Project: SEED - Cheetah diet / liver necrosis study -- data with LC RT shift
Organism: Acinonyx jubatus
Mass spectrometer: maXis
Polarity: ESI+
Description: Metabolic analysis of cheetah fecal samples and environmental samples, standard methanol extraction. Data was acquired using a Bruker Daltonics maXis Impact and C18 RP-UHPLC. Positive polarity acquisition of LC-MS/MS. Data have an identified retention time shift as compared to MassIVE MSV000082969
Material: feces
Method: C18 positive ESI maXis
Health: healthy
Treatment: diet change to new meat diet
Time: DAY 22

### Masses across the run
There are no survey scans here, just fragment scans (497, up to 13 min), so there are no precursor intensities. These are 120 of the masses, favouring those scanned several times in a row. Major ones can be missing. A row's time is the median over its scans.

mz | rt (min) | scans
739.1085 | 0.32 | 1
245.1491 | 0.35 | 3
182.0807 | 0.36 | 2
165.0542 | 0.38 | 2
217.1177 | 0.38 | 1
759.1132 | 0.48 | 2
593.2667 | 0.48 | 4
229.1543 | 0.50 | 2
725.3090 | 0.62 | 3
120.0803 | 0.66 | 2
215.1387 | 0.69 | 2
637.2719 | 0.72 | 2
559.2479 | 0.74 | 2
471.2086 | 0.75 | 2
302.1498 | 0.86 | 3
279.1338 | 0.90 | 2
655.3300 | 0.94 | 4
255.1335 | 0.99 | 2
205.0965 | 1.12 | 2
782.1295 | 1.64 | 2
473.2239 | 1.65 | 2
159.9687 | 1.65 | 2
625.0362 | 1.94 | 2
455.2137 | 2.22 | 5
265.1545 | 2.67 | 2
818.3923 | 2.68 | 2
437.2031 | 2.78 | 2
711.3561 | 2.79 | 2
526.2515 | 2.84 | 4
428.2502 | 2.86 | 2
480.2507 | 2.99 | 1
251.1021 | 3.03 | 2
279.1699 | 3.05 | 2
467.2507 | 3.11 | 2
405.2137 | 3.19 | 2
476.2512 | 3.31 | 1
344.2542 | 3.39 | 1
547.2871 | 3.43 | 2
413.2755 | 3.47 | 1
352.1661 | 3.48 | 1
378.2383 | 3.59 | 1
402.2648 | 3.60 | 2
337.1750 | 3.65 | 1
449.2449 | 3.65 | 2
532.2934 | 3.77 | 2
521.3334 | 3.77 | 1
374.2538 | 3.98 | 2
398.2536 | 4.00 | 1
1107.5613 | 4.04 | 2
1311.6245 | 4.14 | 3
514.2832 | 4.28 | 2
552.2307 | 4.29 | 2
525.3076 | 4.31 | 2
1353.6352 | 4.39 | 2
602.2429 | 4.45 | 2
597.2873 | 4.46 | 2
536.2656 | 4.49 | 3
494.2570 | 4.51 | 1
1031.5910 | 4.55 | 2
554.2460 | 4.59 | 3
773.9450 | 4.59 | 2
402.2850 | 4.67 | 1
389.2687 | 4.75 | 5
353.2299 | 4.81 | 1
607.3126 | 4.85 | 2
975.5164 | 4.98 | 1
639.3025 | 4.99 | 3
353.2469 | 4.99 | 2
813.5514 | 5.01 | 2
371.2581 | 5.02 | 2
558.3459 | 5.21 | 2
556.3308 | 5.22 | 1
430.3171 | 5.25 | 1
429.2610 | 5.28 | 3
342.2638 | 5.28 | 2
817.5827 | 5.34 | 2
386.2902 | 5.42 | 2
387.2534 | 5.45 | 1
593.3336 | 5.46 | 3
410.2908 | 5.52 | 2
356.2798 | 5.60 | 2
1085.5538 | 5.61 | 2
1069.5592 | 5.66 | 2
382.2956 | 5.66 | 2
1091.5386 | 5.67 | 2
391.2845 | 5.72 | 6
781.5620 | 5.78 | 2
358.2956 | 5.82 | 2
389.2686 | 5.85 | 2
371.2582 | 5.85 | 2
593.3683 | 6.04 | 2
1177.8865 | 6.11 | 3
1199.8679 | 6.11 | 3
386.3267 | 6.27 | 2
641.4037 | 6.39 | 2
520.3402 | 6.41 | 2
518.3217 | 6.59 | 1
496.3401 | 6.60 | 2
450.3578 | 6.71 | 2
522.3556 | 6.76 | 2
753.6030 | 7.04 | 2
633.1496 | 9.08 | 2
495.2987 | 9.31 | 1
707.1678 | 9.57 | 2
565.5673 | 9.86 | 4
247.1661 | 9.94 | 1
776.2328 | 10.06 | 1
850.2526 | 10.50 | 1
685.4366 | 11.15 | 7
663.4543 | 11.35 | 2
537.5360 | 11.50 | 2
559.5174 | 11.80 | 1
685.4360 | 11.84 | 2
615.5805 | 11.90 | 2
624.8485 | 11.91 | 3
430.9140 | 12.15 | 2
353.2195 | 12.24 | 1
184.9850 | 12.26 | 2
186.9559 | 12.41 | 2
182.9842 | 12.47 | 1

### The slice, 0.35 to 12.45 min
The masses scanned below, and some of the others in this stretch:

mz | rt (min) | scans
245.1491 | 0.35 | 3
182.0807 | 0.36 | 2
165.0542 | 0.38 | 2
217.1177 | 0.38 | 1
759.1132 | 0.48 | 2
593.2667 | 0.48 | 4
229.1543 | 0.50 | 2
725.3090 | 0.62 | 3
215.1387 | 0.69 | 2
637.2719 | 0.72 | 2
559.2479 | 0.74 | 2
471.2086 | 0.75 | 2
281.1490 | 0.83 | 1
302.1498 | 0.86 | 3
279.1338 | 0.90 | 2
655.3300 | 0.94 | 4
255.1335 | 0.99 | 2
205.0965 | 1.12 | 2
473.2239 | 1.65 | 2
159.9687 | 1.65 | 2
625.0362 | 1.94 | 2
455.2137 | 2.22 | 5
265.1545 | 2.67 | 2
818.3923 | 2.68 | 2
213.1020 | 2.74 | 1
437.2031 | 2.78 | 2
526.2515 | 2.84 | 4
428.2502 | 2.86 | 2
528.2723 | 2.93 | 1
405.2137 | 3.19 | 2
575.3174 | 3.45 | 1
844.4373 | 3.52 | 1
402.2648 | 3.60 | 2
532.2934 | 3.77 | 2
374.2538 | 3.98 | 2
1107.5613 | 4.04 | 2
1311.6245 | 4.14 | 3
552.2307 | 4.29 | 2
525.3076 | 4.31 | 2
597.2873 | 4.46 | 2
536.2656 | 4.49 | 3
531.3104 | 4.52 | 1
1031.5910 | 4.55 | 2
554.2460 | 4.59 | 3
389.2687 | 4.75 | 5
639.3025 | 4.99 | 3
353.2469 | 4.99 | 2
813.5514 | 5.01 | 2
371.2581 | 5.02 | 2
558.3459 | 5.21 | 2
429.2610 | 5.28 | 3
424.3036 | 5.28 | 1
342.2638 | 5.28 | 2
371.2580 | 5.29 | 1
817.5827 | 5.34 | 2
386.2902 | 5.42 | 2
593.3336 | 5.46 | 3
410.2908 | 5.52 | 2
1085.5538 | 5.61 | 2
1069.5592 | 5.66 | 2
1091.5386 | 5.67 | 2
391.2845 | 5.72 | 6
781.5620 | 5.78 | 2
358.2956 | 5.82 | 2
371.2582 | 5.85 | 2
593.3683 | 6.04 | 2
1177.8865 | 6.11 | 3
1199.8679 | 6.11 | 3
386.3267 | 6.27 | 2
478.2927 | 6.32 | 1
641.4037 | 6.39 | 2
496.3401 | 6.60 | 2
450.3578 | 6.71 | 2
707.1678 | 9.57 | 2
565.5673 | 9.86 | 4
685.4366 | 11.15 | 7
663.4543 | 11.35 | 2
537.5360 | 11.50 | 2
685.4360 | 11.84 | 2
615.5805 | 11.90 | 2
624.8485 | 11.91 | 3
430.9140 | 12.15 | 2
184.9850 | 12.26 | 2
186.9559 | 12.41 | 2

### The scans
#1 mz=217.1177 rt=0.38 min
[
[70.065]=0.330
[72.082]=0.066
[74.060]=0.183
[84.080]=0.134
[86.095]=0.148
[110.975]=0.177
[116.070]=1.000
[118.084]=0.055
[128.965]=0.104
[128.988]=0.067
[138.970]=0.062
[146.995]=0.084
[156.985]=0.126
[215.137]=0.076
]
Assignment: [M+H]+ of C9H16N2O4; probably H-thr-pro-oh, CC(O)C(N)C(=O)N1CCCC1C(=O)O or a near isomer. Likely class: Carboxylic acids and derivatives. A better scan would help confirm this.
Peaks: 116.070 C5H10NO2+; 84.080 C5H10N+; 74.060 C3H8NO+; 70.065 C4H8N+

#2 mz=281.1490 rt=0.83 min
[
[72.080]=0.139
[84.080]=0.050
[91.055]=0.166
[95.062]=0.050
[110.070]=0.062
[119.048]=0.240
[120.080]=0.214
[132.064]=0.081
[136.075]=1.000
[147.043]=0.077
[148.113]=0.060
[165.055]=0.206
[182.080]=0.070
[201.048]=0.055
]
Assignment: Ion C14H21N2O4+, likely [M+H]+ of C14H20N2O4; structure open. Likely class: Carboxylic acids and derivatives.
Chance of each structure for C14H20N2O4 [M+H]+: Val-Tyr, CC(C)C(N)C(=O)NC(Cc1ccc(O)cc1)C(=O)O, p=13%; 2-(5-aminopentanoylamino)-3-(4-hydroxyphenyl)propanoic acid, NCCCCC(=O)NC(Cc1ccc(O)cc1)C(=O)O, p=9%; Tyrosyl-Valine, CC(C)C(NC(=O)C(N)Cc1ccc(O)cc1)C(=O)O, p=6%; something else, p=72%
Peaks: 182.080 C9H12NO3+; 165.055 C9H9O3+; 147.043 C9H7O2+; 136.075 C8H10NO+; 132.064 C5H10NO3+; 120.080 C8H10N+; 119.048 C8H7O+; 84.080 C5H10N+; 72.080 C4H10N+

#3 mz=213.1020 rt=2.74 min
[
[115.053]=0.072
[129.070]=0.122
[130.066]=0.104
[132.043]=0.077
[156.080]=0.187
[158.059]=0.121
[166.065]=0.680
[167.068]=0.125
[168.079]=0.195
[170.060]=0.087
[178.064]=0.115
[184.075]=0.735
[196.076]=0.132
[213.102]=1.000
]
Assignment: Mass differences fit NH3 to 196.076, H2O + NH3 to 178.064, CH3NO to 168.079. Candidate ion formulas, none certain: C13H13N2O+, score 0.92. Top candidate: [M+H]+ of C13H12N2O. Under C13H13N2O+: assigned product ions: 196.076 C13H10NO+, 184.075 C12H10NO+, 170.060 C11H8NO+, 166.065 C12H8N+, 158.059 C10H8NO+, 156.080 C11H10N+, 132.043 C8H6NO+, 129.070 C10H9+, 115.053 C9H7+.

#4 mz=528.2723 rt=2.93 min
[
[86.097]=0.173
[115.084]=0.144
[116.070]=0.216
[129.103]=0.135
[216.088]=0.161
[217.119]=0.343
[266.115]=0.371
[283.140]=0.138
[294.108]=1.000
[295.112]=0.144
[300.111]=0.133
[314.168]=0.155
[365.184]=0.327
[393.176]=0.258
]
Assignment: Low-mass fragments fit 116.070 C5H10NO2+, 86.097 C5H12N+. Often a marker: 86.097 (leucine or isoleucine immonium); isomers are possible.

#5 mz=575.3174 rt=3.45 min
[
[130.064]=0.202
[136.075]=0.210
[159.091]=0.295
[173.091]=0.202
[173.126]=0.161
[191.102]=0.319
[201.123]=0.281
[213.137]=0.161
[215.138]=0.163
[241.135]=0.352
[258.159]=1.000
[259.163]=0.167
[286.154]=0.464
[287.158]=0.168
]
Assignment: Low-mass fragments fit 159.091 C10H11N2+, 130.064 C9H8N+. Often a marker: 159.091 (tryptophan immonium), 130.064 (indole methylene); isomers are possible.

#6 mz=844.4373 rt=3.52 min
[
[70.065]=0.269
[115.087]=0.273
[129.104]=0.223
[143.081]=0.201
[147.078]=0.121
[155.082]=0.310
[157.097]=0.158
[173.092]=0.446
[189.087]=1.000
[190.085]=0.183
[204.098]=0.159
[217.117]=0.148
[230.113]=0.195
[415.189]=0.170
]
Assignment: Low-mass fragments fit 173.092 C7H13N2O3+, 157.097 C7H13N2O2+, 155.082 C7H11N2O2+, 143.081 C6H11N2O2+, 115.087 C5H11N2O+, 70.065 C4H8N+. Often a marker: 70.065 (proline immonium); isomers are possible.

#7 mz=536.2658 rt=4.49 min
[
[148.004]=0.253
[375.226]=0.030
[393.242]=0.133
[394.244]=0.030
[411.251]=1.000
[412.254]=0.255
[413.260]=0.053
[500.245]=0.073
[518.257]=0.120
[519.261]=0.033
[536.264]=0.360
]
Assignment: [M+Na]+ of C26H43NO7S; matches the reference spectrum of OS(=O)(=O)CCNC(=O)CCC(C)C1CCC2C3C(O)CC4CC(=O)CCC4(C)C3CC(O)C12C. Stereochemistry is not determined.
Peaks: 536.264 C26H43NNaO7S+ precursor; 393.242 C21H38NaO3S+

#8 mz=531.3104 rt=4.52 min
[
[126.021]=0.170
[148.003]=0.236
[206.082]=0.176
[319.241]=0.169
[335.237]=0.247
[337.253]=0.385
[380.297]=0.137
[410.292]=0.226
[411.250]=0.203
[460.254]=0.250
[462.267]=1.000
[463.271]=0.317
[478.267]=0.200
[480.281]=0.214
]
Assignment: Comes out with scan 7, and together they fit one molecule, C26H43NO7S, as [M+Na]+ there and [M+NH4]+ here. So this ion is probably C26H47N2O7S+.

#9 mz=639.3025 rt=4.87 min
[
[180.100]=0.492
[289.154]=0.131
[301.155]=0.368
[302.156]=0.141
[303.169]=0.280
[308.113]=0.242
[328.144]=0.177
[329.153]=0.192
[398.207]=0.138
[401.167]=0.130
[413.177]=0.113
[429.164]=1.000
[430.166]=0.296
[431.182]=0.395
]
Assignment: Tentative composition C33H43N4O9+.
Peaks: 431.182 C22H27N2O7+; 429.164 C22H25N2O7+; 398.207 C22H28N3O4+; 329.153 C23H21O2+; 328.144 C21H18N3O+; 308.113 C15H18NO6+; 303.169 C17H23N2O3+; 301.155 C17H21N2O3+; 289.154 C16H21N2O3+; 180.100 C8H12N4O+•

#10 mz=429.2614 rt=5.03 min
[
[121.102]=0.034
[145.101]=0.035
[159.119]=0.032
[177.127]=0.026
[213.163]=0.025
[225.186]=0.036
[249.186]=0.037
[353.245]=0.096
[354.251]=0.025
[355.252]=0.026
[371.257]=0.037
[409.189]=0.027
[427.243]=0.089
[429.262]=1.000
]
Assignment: Composition C24H38NaO5+; not identified further.

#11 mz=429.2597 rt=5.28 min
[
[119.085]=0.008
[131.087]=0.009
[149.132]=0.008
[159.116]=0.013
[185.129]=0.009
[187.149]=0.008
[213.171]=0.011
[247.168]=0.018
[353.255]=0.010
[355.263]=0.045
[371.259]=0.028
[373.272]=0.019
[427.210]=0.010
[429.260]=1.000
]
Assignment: Composition C24H38NaO5+; not identified further. A better scan would help confirm this.

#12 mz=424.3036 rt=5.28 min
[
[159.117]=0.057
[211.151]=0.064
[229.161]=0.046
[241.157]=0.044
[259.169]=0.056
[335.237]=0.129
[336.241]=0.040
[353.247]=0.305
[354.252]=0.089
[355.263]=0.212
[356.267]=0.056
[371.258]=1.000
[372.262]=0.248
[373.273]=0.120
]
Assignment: [M+NH4]+ of C24H38O5; probably 3-Dehydrocholic acid, CC(CCC(=O)O)C1CCC2C3C(O)CC4CC(=O)CCC4(C)C3CC(O)C12C or a near isomer. Likely class: Steroids and steroid derivatives.
Chance of each structure for C24H38O5 [M+NH4]+: 3-Dehydrocholic acid, CC(CCC(=O)O)C1CCC2C3C(O)CC4CC(=O)CCC4(C)C3CC(O)C12C, p=37%; something else, p=63%
Peaks: 371.258 C24H35O3+; 353.247 C24H33O2+; 335.237 C24H31O+; 159.117 C12H15+

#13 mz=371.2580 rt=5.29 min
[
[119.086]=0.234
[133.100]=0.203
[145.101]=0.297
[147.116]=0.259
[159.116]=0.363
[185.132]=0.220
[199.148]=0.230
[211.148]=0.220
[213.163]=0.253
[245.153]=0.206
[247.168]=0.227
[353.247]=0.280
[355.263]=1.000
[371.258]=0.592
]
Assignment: Composition C24H35O3+; not identified further. Likely class: Steroids and steroid derivatives. May be an in-source fragment.
Peaks: 371.258 C24H35O3+ precursor; 353.247 C24H33O2+; 247.168 C16H23O2+; 245.153 C16H21O2+; 213.163 C16H21+; 211.148 C16H19+; 199.148 C15H19+; 185.132 C14H17+; 159.116 C12H15+; 147.116 C11H15+; 145.101 C11H13+; 133.100 C10H13+; 119.086 C9H11+

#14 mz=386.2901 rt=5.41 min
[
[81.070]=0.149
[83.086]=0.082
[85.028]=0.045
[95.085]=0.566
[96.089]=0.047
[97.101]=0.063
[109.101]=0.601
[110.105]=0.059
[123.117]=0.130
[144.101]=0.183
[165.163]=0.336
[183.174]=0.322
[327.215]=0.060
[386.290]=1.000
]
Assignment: Ion C21H40NO5+, likely [M+H]+ of C21H39NO5; structure open.
Peaks: 386.290 C21H40NO5+ precursor; 327.215 C18H31O5+; 183.174 C12H23O+; 165.163 C12H21+; 144.101 C7H14NO2+; 123.117 C9H15+; 109.101 C8H13+; 97.101 C7H13+; 95.085 C7H11+; 85.028 C4H5O2+; 83.086 C6H11+; 81.070 C6H9+

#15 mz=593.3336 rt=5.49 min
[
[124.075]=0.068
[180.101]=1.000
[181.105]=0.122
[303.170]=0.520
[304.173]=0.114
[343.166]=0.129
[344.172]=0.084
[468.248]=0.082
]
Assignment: Tentatively Urobilinogen, CCC1=C(C)C(Cc2[nH]c(Cc3[nH]c(CC4NC(=O)C(C)=C4CC)c(C)c3CCC(=O)O)c(CCC(=O)O)c2C)NC1=O (C33H44N4O6, [M+H]+). Likely class: Tetrapyrroles and derivatives.
Chance of each structure for C33H44N4O6 [M+H]+: Urobilinogen, CCC1=C(C)C(Cc2[nH]c(Cc3[nH]c(CC4NC(=O)C(C)=C4CC)c(C)c3CCC(=O)O)c(CCC(=O)O)c2C)NC1=O, p=65%; CCC1=C(C)C(Cc2[nH]c(Cc3[nH]c(CC4NC(=O)C(CC)=C4C)c(C)c3CCC(=O)O)c(CCC(=O)O)c2C)NC1=O, p=6%; something else, p=29%
Peaks: 468.248 C26H34N3O5+; 343.166 C19H23N2O4+; 303.170 C17H23N2O3+; 180.101 C10H14NO2+; 124.075 C7H10NO+

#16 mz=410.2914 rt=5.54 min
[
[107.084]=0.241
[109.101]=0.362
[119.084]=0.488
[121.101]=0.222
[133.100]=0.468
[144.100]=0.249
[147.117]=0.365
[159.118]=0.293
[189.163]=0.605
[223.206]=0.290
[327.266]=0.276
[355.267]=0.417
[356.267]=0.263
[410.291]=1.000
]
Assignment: Composition C23H40NO5+; not identified further. A better scan would help confirm this.

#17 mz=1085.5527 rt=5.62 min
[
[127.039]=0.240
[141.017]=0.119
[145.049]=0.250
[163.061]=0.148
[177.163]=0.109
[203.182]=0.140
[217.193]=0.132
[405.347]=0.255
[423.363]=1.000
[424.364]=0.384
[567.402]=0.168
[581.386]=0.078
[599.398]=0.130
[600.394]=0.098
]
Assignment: [M+H]+ of C54H84O22; a weak lead is CC1=C(O)C(=O)CC(OC2CC(C)(C)CC3C4=CCC5C6(C)CCC(OC7OC(C(=O)O)C(O)C(O)C7OC7OC(CO)C(O)C(O)C7OC7OC(CO)C(O)C(O)C7O)C(C)(CO)C6CCC5(C)C4(C)CCC23C)O1 or something close to it. Likely class: Prenol lipids.
Peaks: 599.398 C29H59O12+; 423.363 C30H47O+; 177.163 C13H21+; 163.061 C6H11O5+; 145.049 C6H9O4+; 141.017 C6H5O4+; 127.039 C6H7O3+

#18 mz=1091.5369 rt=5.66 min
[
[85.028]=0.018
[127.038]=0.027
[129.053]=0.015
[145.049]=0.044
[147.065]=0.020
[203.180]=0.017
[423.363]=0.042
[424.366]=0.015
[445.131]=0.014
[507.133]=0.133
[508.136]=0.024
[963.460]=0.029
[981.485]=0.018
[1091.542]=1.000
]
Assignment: [M+Na]+ of C54H84O21; probably Soyasaponin bg, CC1=C(O)C(=O)CC(OC2CC(C)(C)CC3C4=CCC5C6(C)CCC(OC7OC(C(=O)O)C(O)C(O)C7OC7OC(CO)C(O)C(O)C7OC7OC(C)C(O)C(O)C7O)C(C)(CO)C6CCC5(C)C4(C)CCC23C)O1 or a near isomer. Likely class: Prenol lipids.
Peaks: 1091.542 C54H84NaO21+ precursor; 981.485 C53H73O17+; 963.460 C49H71O19+; 147.065 C6H11O4+; 145.049 C6H9O4+; 129.053 C4H10NaO3+; 127.038 C6H7O3+; 85.028 C4H5O2+

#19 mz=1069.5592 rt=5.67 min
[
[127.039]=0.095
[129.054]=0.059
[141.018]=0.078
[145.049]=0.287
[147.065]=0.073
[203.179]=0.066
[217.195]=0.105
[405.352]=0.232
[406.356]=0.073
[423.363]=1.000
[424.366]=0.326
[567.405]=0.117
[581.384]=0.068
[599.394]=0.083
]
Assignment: Elutes with scan 18, and the two masses fit one molecule, C54H84O21, as [M+Na]+ there and [M+H]+ here. [M+H]+ of C54H84O21; probably Soyasaponin bg, CC1=C(O)C(=O)CC(OC2CC(C)(C)CC3C4=CCC5C6(C)CCC(OC7OC(C(=O)O)C(O)C(O)C7OC7OC(CO)C(O)C(O)C7OC7OC(C)C(O)C(O)C7O)C(C)(CO)C6CCC5(C)C4(C)CCC23C)O1 or a near isomer.
Peaks: 599.394 C36H55O7+; 423.363 C30H47O+; 405.352 C30H45+; 217.195 C16H25+; 203.179 C15H23+; 147.065 C6H11O4+; 145.049 C6H9O4+; 141.018 C6H5O4+; 129.054 C6H9O3+; 127.039 C6H7O3+

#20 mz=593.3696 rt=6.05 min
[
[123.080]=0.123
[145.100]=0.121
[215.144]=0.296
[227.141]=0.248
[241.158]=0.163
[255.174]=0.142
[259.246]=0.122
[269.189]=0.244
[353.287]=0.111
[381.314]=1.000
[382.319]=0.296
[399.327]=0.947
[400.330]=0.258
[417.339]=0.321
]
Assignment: Composition C33H53O9+; not identified further. A better scan would help confirm this.

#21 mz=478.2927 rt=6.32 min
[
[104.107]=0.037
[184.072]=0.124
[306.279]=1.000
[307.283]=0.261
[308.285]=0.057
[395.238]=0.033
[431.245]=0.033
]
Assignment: [M+H]+ of C23H44NO7P; a weak lead is GP-NAE 18:2, CCCCCC=CCC=CCCCCCCCC(=O)NCCOP(=O)(O)OCC(O)CO or something close to it. Likely class: Glycerophospholipids.
Peaks: 306.279 C20H36NO+; 184.072 C5H15NO4P+

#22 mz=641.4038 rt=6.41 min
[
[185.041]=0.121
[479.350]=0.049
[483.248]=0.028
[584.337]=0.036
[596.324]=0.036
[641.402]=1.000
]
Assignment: Tentative composition C36H58NaO8+.
Chance of each structure for C36H58O8 [M+Na]+: CC1(C)CCC2(C(=O)OC3OC(CO)C(O)C(O)C3O)CCC3(C)C(=CCC4C5(C)CCC(O)C(C)(C)C5CCC43C)C2C1, p=33%; Clavaric acid, CC(CCC(O)C(C)(C)O)C1CCC2(C)C3=C(CCC12C)C1(C)CC(OC(=O)CC(C)(O)CC(=O)O)C(=O)C(C)(C)C1CC3, p=6%; CC1CCC2(C(=O)OC3OC(CO)C(O)C(O)C3O)CCC3(C)C(=CCC4C5(C)CCCC(C)(C)C5CCC43C)C2C1(C)O, p=4%; something else, p=57%
Peaks: 641.402 C36H58NaO8+ precursor; 185.041 C6H10NaO5+

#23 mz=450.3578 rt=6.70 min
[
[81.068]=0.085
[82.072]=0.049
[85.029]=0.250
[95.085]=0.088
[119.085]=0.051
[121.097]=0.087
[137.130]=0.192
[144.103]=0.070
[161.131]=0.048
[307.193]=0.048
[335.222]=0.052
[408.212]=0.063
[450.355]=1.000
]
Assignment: Composition C27H48NO4+; not identified further.

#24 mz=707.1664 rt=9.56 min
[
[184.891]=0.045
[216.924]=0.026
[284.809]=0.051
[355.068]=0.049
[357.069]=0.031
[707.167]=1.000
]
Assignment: Likely siloxane background ion. A better scan would help confirm this.

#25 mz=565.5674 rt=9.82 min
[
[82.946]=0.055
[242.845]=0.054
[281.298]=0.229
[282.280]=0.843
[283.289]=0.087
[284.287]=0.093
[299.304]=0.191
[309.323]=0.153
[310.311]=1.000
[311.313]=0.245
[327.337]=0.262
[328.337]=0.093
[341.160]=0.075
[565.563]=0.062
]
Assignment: Tentative composition C36H73N2O2+. This spectrum alone may not be enough to confirm it.

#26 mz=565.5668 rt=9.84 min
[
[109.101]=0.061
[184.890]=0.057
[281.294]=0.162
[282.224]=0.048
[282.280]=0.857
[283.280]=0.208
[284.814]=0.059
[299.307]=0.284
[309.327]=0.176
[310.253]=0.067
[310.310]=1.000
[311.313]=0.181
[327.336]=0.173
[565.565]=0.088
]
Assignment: Tentative composition C36H73N2O2+. This spectrum alone may not be enough to confirm it.

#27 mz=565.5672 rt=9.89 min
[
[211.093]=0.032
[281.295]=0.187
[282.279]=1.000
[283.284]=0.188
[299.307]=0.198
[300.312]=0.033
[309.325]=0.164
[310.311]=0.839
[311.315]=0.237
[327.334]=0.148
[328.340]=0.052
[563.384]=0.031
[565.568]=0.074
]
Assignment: Tentative composition C36H73N2O2+. This spectrum alone may not be enough to confirm it.
Chance of each structure for C36H72N2O2 [M+H]+: N-[2-(hexadecanoylamino)ethyl]octadecanamide, CCCCCCCCCCCCCCCCCC(=O)NCCNC(=O)CCCCCCCCCCCCCCC, p=11%; CCCCCCCCCCCCCCCC(=O)NCCN(CC)C(=O)CCCCCCCCCCCCCCC (in silico), p=5%; something else, p=84%
Peaks: 565.568 C36H73N2O2+ precursor; 310.311 C20H40NO+; 309.325 C20H41N2+; 282.279 C18H36NO+; 281.295 C18H37N2+

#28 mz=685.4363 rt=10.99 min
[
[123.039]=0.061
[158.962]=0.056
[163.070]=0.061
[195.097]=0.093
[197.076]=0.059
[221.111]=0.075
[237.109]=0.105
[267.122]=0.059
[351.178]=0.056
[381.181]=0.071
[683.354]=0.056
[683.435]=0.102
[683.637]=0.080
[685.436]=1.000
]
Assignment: Tentative composition C42H63NaO4P+. Another ion of the same compound would help confirm this.

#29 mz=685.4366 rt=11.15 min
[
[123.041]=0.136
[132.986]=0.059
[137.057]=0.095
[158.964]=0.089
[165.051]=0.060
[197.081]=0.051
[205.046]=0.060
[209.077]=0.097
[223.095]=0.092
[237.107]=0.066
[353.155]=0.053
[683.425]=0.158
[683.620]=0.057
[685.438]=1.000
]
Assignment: Composition C42H63NaO4P+; not identified further. Another ion of the same compound would help confirm this.

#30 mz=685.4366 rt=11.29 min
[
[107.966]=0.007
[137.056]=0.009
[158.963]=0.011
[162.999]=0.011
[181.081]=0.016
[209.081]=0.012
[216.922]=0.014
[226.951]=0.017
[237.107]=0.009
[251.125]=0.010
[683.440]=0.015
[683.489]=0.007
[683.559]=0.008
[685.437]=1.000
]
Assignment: Tentative composition C42H63NaO4P+. A better scan would help confirm this.

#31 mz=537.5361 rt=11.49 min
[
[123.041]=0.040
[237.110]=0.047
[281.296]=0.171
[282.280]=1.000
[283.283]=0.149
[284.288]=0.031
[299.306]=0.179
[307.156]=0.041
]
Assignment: Ion C34H69N2O2+, likely [M+H]+ of C34H68N2O2; structure open. A better scan would help confirm this.
Chance of each structure for C34H68N2O2 [M+H]+: N-[2-(hexadecanoylamino)ethyl]hexadecanamide, CCCCCCCCCCCCCCCC(=O)NCCNC(=O)CCCCCCCCCCCCCCC, p=32%; 2-hexyl-N-[2-(2-hexyldecanoylamino)ethyl]decanamide, CCCCCCCCC(CCCCCC)C(=O)NCCNC(=O)C(CCCCCC)CCCCCCCC, p=5%; something else, p=63%
Peaks: 299.306 C18H39N2O+; 282.280 C18H36NO+; 281.296 C18H37N2+

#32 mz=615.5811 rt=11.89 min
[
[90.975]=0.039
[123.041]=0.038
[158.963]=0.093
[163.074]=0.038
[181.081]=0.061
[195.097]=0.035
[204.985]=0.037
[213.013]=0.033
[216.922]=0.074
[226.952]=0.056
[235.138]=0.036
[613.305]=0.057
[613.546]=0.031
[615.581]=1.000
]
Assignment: Likely inorganic or metal-containing ion. A better scan would help confirm this.

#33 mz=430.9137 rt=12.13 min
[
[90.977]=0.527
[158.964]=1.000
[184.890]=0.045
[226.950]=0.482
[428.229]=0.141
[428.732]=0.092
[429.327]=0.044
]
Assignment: Likely salt cluster ion.

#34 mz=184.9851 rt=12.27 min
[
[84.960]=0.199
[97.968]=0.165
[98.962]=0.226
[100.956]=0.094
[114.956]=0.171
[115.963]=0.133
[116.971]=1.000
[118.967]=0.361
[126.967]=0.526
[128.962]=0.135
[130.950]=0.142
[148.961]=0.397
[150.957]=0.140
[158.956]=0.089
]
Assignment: Likely inorganic or metal-containing ion.

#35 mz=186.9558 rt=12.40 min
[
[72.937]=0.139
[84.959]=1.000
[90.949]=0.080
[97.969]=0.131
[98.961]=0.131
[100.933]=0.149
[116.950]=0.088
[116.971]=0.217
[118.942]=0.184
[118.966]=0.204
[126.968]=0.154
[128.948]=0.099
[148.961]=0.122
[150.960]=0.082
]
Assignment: Likely inorganic or metal-containing ion.

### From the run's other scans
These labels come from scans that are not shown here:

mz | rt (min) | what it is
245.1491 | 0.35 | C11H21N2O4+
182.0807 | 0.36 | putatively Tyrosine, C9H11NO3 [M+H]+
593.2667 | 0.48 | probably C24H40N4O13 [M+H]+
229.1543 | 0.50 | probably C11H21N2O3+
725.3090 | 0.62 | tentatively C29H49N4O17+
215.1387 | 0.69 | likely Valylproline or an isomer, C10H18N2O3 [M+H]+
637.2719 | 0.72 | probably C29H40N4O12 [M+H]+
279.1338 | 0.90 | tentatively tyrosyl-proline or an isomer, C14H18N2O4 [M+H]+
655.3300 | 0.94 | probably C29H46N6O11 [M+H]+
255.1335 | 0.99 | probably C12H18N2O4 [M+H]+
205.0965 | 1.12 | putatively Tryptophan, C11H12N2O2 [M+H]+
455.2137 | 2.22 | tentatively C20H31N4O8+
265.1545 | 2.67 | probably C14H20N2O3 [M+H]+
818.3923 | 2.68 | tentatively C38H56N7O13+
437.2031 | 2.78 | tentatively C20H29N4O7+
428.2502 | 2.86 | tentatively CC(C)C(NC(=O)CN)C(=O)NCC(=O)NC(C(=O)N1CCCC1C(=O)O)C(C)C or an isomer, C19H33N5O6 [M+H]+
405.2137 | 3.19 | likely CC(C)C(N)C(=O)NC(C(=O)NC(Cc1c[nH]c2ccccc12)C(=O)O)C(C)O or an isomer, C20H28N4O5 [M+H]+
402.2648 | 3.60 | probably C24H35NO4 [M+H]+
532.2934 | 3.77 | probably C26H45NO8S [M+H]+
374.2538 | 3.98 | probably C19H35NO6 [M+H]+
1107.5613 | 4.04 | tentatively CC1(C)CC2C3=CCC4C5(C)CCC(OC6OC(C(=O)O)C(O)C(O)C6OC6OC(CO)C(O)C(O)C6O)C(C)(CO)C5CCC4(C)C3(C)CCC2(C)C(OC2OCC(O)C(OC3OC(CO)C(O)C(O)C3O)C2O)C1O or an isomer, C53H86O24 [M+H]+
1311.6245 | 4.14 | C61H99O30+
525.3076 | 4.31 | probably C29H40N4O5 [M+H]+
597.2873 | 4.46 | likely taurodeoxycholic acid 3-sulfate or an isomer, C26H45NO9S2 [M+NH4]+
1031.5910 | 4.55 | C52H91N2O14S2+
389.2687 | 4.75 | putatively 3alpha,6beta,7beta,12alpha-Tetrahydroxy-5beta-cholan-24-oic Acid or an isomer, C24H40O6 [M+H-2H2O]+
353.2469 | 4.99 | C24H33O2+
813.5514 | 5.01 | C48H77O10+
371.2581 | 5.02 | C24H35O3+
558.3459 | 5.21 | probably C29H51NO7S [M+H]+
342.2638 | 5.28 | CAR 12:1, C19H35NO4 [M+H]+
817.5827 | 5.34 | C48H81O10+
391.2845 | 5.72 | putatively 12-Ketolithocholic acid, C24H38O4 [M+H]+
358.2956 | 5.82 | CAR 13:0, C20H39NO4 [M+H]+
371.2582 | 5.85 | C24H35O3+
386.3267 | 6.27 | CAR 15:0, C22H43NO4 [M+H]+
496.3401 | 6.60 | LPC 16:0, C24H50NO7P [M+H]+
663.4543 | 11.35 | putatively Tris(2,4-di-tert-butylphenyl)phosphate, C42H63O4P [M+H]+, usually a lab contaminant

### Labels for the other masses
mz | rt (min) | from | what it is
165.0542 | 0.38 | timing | probably [M+H-NH3]+ of the molecule that gives 182.0807 (putatively Tyrosine)
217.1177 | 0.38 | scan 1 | likely H-thr-pro-oh or an isomer, C9H16N2O4 [M+H]+
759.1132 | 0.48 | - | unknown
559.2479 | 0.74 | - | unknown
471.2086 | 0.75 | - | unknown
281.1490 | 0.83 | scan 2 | probably C14H20N2O4 [M+H]+
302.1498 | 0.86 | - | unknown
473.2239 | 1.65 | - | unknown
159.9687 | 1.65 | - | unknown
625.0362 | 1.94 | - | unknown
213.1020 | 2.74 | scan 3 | unknown
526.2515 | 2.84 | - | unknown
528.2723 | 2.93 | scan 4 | unknown
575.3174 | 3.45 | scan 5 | unknown
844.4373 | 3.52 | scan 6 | unknown
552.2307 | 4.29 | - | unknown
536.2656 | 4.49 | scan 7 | putatively CC(CCC(=O)NCCS(=O)(=O)O)C1CCC2C3C(O)CC4CC(=O)CCC4(C)C3CC(O)C12C, C26H43NO7S [M+Na]+
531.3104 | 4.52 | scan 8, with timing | probably [M+NH4]+ of the molecule that gives 536.2656 (C26H43NO7S)
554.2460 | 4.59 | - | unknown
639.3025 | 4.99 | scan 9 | tentatively C33H43N4O9+
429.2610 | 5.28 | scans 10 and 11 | probably C24H38NaO5+
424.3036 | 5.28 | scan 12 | likely 3-Dehydrocholic acid or an isomer, C24H38O5 [M+NH4]+
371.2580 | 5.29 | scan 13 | C24H35O3+
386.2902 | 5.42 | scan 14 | probably C21H39NO5 [M+H]+
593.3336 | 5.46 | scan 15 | tentatively Urobilinogen, C33H44N4O6 [M+H]+
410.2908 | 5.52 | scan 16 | probably C23H40NO5+
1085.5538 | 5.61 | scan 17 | tentatively CC1=C(O)C(=O)CC(OC2CC(C)(C)CC3C4=CCC5C6(C)CCC(OC7OC(C(=O)O)C(O)C(O)C7OC7OC(CO)C(O)C(O)C7OC7OC(CO)C(O)C(O)C7O)C(C)(CO)C6CCC5(C)C4(C)CCC23C)O1 or an isomer, C54H84O22 [M+H]+
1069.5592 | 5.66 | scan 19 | likely Soyasaponin bg or an isomer, C54H84O21 [M+H]+
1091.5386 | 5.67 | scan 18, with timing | probably [M+Na]+ of the molecule that gives 1069.5592 (likely Soyasaponin bg or an isomer)
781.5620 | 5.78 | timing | probably [2M+H]+ of the molecule that gives 391.2845 (putatively 12-Ketolithocholic acid)
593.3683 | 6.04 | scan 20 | probably C33H53O9+
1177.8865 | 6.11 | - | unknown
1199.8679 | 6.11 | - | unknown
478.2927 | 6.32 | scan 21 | tentatively GP-NAE 18:2 or an isomer, C23H44NO7P [M+H]+
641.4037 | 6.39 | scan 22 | tentatively C36H58NaO8+
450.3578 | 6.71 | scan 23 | probably C27H48NO4+
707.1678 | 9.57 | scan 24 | probably a siloxane background ion
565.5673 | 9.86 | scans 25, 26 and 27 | tentatively C36H73N2O2+
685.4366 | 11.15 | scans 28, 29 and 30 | tentatively C42H63NaO4P+
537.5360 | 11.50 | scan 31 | probably C34H68N2O2 [M+H]+
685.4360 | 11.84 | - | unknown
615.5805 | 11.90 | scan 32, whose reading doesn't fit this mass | unknown
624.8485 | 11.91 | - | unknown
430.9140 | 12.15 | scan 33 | probably a salt cluster ion
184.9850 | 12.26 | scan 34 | probably an inorganic or metal-containing ion
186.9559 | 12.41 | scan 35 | probably an inorganic or metal-containing ion

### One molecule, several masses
- At 0.36 min, 2 masses probably come from one molecule, putatively Tyrosine (C9H11NO3): 182.0807 [M+H]+ and 165.0542 [M+H-NH3]+.
- At 4.49 min, 2 masses probably come from one molecule, putatively CC(CCC(=O)NCCS(=O)(=O)O)C1CCC2C3C(O)CC4CC(=O)CCC4(C)C3CC(O)C12C (C26H43NO7S): 536.2656 [M+Na]+ and 531.3104 [M+NH4]+.
- At 5.66 min, 2 masses probably come from one molecule, likely Soyasaponin bg or an isomer (C54H84O21): 1069.5592 [M+H]+ and 1091.5386 [M+Na]+.
- At 5.72 min, 2 masses probably come from one molecule, putatively 12-Ketolithocholic acid (C24H38O4): 391.2845 [M+H]+ and 781.5620 [2M+H]+.